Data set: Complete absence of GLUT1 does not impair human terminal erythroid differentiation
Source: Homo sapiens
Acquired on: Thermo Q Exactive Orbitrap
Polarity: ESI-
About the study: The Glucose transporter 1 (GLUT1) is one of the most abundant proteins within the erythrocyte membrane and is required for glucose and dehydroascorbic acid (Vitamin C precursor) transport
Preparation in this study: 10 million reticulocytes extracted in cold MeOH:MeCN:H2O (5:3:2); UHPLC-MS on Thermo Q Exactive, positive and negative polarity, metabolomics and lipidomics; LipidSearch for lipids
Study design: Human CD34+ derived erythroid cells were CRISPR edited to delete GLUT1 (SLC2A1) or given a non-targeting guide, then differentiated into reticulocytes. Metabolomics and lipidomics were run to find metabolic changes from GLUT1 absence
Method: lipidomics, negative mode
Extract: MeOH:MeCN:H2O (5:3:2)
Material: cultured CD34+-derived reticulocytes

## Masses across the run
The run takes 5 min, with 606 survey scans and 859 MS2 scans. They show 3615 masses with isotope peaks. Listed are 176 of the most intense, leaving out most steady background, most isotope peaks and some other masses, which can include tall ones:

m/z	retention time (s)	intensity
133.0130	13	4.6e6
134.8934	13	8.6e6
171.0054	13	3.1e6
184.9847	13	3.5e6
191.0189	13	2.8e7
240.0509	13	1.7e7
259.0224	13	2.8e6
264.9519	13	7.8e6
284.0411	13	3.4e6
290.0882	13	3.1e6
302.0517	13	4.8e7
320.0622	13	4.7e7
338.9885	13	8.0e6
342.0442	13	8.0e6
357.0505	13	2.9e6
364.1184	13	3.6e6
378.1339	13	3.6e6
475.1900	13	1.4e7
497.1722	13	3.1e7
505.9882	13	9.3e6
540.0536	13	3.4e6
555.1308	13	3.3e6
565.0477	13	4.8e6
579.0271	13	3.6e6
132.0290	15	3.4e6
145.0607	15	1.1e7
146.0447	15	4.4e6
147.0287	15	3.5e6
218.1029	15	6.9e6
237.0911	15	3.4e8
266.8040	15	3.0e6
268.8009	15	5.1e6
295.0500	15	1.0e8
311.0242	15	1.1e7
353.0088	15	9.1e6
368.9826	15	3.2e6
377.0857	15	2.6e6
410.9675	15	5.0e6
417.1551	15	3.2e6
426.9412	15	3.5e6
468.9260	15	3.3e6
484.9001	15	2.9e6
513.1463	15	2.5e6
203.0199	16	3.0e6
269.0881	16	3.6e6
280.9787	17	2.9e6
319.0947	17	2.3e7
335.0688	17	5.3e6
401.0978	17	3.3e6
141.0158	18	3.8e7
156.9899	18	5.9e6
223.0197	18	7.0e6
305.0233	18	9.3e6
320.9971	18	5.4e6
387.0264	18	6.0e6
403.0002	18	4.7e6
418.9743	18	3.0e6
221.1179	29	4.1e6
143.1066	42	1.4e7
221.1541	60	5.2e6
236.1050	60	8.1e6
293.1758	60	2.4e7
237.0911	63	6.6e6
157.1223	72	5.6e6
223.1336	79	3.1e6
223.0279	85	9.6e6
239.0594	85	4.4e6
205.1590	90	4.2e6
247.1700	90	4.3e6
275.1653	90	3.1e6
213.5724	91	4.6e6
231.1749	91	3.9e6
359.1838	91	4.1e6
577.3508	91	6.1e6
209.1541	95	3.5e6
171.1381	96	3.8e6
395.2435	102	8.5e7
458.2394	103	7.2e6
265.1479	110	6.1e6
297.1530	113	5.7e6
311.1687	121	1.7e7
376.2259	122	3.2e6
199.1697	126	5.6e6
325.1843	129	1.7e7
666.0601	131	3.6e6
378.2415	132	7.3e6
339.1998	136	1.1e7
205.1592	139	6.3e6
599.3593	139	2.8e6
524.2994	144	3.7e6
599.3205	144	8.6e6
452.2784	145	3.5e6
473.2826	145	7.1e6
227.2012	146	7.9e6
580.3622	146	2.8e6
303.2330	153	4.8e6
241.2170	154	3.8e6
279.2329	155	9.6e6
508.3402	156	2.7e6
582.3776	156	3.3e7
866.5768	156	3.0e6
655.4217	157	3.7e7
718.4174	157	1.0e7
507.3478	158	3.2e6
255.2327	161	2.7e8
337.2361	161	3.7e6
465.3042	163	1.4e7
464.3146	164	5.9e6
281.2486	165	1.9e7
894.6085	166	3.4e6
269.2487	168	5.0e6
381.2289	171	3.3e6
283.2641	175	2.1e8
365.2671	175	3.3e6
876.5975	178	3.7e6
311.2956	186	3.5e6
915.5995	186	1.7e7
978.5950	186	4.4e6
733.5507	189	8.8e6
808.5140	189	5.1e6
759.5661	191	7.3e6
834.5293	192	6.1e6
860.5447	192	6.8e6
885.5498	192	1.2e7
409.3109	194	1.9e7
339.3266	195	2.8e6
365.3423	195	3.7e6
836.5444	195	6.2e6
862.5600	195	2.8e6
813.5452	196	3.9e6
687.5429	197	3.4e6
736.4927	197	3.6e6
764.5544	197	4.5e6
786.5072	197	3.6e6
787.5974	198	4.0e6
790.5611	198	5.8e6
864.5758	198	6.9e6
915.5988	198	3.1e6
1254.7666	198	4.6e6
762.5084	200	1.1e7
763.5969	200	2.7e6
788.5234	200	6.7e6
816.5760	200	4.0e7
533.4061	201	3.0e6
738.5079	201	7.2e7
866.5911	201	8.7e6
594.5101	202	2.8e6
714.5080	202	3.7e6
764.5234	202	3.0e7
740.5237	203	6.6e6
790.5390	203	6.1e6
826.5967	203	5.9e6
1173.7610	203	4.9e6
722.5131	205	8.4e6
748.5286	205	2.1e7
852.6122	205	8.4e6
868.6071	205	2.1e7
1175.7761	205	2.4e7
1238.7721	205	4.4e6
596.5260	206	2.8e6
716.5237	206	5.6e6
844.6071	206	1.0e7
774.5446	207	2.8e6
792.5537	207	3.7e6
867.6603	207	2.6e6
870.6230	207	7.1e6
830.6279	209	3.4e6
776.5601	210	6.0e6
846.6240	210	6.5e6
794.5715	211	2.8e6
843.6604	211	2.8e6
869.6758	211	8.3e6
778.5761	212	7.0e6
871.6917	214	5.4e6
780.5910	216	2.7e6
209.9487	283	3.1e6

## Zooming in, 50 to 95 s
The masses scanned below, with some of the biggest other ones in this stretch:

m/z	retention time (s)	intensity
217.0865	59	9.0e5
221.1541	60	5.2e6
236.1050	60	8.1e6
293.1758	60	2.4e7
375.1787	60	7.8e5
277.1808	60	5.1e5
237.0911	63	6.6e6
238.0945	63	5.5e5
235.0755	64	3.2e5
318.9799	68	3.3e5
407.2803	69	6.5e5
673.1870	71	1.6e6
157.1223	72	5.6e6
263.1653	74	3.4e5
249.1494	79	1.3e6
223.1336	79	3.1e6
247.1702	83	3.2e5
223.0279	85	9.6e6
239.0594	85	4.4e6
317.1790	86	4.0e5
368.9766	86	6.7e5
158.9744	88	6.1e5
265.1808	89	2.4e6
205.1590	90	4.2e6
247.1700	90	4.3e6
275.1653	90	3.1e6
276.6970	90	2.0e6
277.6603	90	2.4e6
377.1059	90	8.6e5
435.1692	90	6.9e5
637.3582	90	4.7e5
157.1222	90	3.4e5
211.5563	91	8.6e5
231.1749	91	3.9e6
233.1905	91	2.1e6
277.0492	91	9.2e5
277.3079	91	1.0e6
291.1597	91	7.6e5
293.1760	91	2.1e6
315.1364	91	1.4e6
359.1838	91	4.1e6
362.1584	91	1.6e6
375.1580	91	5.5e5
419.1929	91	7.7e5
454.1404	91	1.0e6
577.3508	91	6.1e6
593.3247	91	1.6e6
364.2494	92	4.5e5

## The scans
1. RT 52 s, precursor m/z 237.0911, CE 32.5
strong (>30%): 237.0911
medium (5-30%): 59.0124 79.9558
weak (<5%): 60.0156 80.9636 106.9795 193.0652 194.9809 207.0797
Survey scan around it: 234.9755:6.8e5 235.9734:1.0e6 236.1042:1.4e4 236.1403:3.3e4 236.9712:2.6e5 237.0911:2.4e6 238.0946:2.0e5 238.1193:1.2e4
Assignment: [M-H]- of C8H18N2O4S, probably 4-(2-Hydroxyethyl)-1-piperazineethanesulfonic acid, O=S(=O)(O)CCN1CCN(CCO)CC1.

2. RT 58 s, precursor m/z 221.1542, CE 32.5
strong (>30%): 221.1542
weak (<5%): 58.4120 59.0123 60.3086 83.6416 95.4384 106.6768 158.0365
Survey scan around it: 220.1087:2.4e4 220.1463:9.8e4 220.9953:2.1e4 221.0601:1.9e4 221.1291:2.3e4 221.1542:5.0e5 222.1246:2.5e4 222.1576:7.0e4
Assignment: The ion is C14H21O2-. Possibly formed in the source.

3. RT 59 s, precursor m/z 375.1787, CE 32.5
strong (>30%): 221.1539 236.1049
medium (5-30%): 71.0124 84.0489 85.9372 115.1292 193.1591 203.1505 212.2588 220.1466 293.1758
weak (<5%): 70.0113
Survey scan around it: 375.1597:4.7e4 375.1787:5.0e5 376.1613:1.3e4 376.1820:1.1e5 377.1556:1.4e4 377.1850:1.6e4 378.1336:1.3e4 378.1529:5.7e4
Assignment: No formula scored well. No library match.

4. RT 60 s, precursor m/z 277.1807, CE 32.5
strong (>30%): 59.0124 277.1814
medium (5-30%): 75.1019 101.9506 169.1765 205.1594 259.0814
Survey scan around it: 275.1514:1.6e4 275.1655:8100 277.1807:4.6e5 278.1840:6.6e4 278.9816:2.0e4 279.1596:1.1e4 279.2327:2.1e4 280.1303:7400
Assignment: Best ion formula, uncertain: C17H25O3-.

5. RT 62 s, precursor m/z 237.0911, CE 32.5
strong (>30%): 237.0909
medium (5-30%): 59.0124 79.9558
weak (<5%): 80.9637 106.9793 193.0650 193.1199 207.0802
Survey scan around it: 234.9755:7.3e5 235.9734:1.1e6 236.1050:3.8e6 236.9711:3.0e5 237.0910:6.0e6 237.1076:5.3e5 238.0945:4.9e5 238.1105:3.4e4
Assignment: [M-H]- of C8H18N2O4S, probably 4-(2-Hydroxyethyl)-1-piperazineethanesulfonic acid, O=S(=O)(O)CCN1CCN(CCO)CC1.

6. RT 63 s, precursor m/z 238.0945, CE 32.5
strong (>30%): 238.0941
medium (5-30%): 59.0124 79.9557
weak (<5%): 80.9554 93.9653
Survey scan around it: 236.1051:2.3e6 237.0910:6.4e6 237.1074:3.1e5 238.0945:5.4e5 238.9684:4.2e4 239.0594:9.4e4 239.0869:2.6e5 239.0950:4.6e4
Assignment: The ion is C8H17N2O4S-. What was isolated is the M+1 isotope of that ion.

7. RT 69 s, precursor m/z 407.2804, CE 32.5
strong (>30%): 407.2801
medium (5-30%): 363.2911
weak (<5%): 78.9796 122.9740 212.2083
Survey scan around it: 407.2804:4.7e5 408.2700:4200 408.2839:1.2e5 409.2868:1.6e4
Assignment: Best ion formula, uncertain: C24H39O5-. This scan alone may not settle the call.

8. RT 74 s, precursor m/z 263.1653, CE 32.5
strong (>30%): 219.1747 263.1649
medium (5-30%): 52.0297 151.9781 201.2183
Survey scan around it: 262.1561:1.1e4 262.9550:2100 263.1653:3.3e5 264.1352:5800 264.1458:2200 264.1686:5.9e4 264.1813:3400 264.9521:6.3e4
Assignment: C16H23O3-; most likely C16H24O3 as [M-H]-. No structure assigned.
Annotated peaks: 219.1747 C15H23O- (CO2 lost); 263.1649 C16H23O3- precursor
Chance of each structure for C16H24O3 [M-H]-: 18% 2-(3,5-ditert-butyl-4-hydroxyphenyl)acetic acid, CC(C)(C)c1cc(CC(=O)O)cc(C(C)(C)C)c1O; 82% none of these

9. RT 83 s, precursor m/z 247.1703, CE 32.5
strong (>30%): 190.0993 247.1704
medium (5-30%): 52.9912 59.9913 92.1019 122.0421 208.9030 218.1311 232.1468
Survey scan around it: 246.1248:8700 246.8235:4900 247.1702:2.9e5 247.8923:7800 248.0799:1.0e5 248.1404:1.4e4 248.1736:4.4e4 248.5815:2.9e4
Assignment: Best ion formula, uncertain: C16H23O2-.
Annotated peaks: 190.0993 C12H14O2-•; 218.1311 C14H18O2-•; 232.1468 C15H20O2-•; 247.1704 C16H23O2- precursor
Chance of each structure for C16H24O2 [M-H]-: 16% 3',5'-Bis(tert-butyl)-4'-hydroxyacetophenone, CC(=O)c1cc(C(C)(C)C)c(O)c(C(C)(C)C)c1; 3% 2-tert-butyl-5-cyclohexylbenzene-1,4-diol, CC(C)(C)c1cc(O)c(C2CCCCC2)cc1O; 81% none of these

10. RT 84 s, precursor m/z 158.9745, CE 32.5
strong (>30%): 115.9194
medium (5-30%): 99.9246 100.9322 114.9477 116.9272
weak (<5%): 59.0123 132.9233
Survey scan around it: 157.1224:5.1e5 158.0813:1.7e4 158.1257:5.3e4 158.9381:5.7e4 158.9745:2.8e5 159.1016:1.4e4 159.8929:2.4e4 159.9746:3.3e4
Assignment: Likely inorganic or metal-containing ion.

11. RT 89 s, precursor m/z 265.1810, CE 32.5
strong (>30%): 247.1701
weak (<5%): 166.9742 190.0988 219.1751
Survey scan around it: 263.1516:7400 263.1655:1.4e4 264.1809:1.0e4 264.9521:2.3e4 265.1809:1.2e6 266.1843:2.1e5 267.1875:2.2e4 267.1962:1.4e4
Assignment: C16H25O3-; most likely C16H26O3 as [M-H]-. No structure assigned.
Annotated peaks: 247.1701 C16H23O2- (H2O lost)
Chance of each structure for C16H26O3 [M-H]-: 19% 1-(3,5-ditert-butyl-4-hydroxyphenyl)ethane-1,2-diol, CC(C)(C)c1cc(C(O)CO)cc(C(C)(C)C)c1O; 81% none of these

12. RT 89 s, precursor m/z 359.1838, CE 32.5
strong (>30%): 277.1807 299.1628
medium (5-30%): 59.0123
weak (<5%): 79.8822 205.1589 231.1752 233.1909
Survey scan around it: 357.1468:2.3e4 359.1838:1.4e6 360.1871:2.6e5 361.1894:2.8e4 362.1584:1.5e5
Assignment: Best ion formula, uncertain: C19H28NaO5-. Another ion of the same compound would help confirm this.
Annotated peaks: 277.1807 C17H25O3- (C2H3NaO2 lost); 299.1628 C17H24NaO3- (C2H4O2 lost)

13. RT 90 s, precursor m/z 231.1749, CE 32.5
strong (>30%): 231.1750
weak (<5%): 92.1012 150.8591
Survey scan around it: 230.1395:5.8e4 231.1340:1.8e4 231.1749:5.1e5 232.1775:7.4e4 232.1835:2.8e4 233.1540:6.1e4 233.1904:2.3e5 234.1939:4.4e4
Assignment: The ion is C16H23O-. Possibly formed in the source.

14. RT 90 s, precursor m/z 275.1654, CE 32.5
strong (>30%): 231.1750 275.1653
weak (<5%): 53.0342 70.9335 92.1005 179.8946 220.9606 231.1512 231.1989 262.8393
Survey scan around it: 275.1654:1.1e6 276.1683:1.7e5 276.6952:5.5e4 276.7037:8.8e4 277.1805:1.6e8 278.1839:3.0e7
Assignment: C17H23O3-; most likely C17H24O3 as [M-H]-. No structure assigned.
Annotated peaks: 231.1750 C16H23O- (CO2 lost); 275.1653 C17H23O3- precursor

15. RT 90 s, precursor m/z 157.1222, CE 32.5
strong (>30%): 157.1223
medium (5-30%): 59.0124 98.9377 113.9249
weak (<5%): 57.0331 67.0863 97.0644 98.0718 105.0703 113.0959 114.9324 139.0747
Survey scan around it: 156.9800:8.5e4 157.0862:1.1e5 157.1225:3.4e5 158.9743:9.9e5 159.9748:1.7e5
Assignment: No formula scored well. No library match.

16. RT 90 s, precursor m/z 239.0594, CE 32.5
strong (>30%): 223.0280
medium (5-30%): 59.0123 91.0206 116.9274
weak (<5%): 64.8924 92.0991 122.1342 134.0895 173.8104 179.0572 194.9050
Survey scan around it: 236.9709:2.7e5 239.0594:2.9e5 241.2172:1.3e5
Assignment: Candidate ion formulas, none certain: C8H15O6S-, score 0.15; C11H12ClN2O2-, score 0.08. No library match.

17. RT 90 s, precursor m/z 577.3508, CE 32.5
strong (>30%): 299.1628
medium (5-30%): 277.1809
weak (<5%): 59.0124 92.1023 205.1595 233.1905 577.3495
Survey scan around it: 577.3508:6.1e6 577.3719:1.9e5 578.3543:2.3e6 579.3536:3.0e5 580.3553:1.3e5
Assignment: No formula scored well. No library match.

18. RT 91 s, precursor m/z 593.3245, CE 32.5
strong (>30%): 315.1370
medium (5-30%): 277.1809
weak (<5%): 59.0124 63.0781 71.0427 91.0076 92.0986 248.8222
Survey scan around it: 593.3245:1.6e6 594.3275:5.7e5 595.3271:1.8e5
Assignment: No formula scored well. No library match.

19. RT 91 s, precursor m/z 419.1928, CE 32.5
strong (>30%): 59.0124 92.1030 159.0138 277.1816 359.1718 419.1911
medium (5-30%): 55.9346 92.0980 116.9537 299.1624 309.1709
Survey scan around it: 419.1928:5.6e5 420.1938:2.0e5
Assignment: Candidate ion formulas, none certain: C21H28FN4O2S-, score 0.73. If right, neutral C21H29FN4O2S, [M-H]-. Under C21H28FN4O2S-: fragment formulas: 309.1709 C18H21N4O-, 277.1816 C15H22FN4-, 159.0138 C4H4FN4S-. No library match.

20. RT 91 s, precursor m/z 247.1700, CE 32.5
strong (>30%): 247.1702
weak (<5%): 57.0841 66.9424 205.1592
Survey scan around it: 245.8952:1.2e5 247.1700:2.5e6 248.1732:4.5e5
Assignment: Comes out with scan 11, whose fragments include this mass, so it may be a piece broken off in the ion source. Going by this scan only: The ion is C16H23O2-.

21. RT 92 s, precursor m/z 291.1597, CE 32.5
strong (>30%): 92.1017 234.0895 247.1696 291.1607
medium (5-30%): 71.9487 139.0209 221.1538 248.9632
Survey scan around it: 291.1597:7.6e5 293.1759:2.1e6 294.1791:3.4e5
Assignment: The ion is C17H23O4-. This scan alone may not settle the call.
Annotated peaks: 221.1538 C14H21O2- (C3H2O2 lost); 234.0895 C13H14O4-•; 247.1696 C16H23O2- (CO2 lost); 291.1607 C17H23O4- precursor

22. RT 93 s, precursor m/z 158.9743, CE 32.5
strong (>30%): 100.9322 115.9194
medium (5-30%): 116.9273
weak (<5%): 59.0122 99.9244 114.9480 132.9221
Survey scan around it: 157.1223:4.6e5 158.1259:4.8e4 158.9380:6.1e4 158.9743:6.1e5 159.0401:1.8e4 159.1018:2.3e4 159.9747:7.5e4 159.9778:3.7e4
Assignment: Likely inorganic or metal-containing ion.

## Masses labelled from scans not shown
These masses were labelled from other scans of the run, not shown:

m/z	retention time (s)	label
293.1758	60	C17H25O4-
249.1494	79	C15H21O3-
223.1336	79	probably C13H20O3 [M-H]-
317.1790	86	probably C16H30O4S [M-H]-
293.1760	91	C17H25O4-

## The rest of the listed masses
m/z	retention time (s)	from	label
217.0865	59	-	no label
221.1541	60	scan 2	probably C14H21O2-
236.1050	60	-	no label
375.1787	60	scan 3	no label
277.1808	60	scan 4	tentatively C17H25O3-
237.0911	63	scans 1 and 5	likely 4-(2-Hydroxyethyl)-1-piperazineethanesulfonic acid, C8H18N2O4S [M-H]-, usually a lab contaminant
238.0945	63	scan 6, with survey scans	probably an isotope peak of 237.0911
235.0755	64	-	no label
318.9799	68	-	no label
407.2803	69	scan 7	tentatively C24H39O5-
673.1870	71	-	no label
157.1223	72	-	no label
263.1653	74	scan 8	probably C16H24O3 [M-H]-
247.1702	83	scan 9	tentatively C16H23O2-
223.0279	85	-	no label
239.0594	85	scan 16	no label
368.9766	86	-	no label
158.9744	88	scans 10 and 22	probably an inorganic or metal-containing ion
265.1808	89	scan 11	probably C16H26O3 [M-H]-
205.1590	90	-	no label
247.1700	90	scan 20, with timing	C16H23O2-, probably an in-source fragment of the molecule that gives 265.1808 (C16H26O3)
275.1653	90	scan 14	probably C17H24O3 [M-H]-
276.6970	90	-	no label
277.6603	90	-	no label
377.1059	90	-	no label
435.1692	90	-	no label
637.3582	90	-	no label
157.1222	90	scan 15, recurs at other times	no label (perhaps background, or a peak's tail)
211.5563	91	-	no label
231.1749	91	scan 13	probably C16H23O-
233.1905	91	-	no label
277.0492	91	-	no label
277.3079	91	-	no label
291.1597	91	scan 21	probably C17H23O4-
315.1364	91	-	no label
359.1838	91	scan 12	tentatively C19H28NaO5-
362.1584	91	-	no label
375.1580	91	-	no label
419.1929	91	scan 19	no label
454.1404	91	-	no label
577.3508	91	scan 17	no label
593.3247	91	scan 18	no label
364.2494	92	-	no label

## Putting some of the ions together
- At 89 s, 2 masses probably come from one molecule, C16H26O3: 265.1808 [M-H]- and 247.1700 fragment.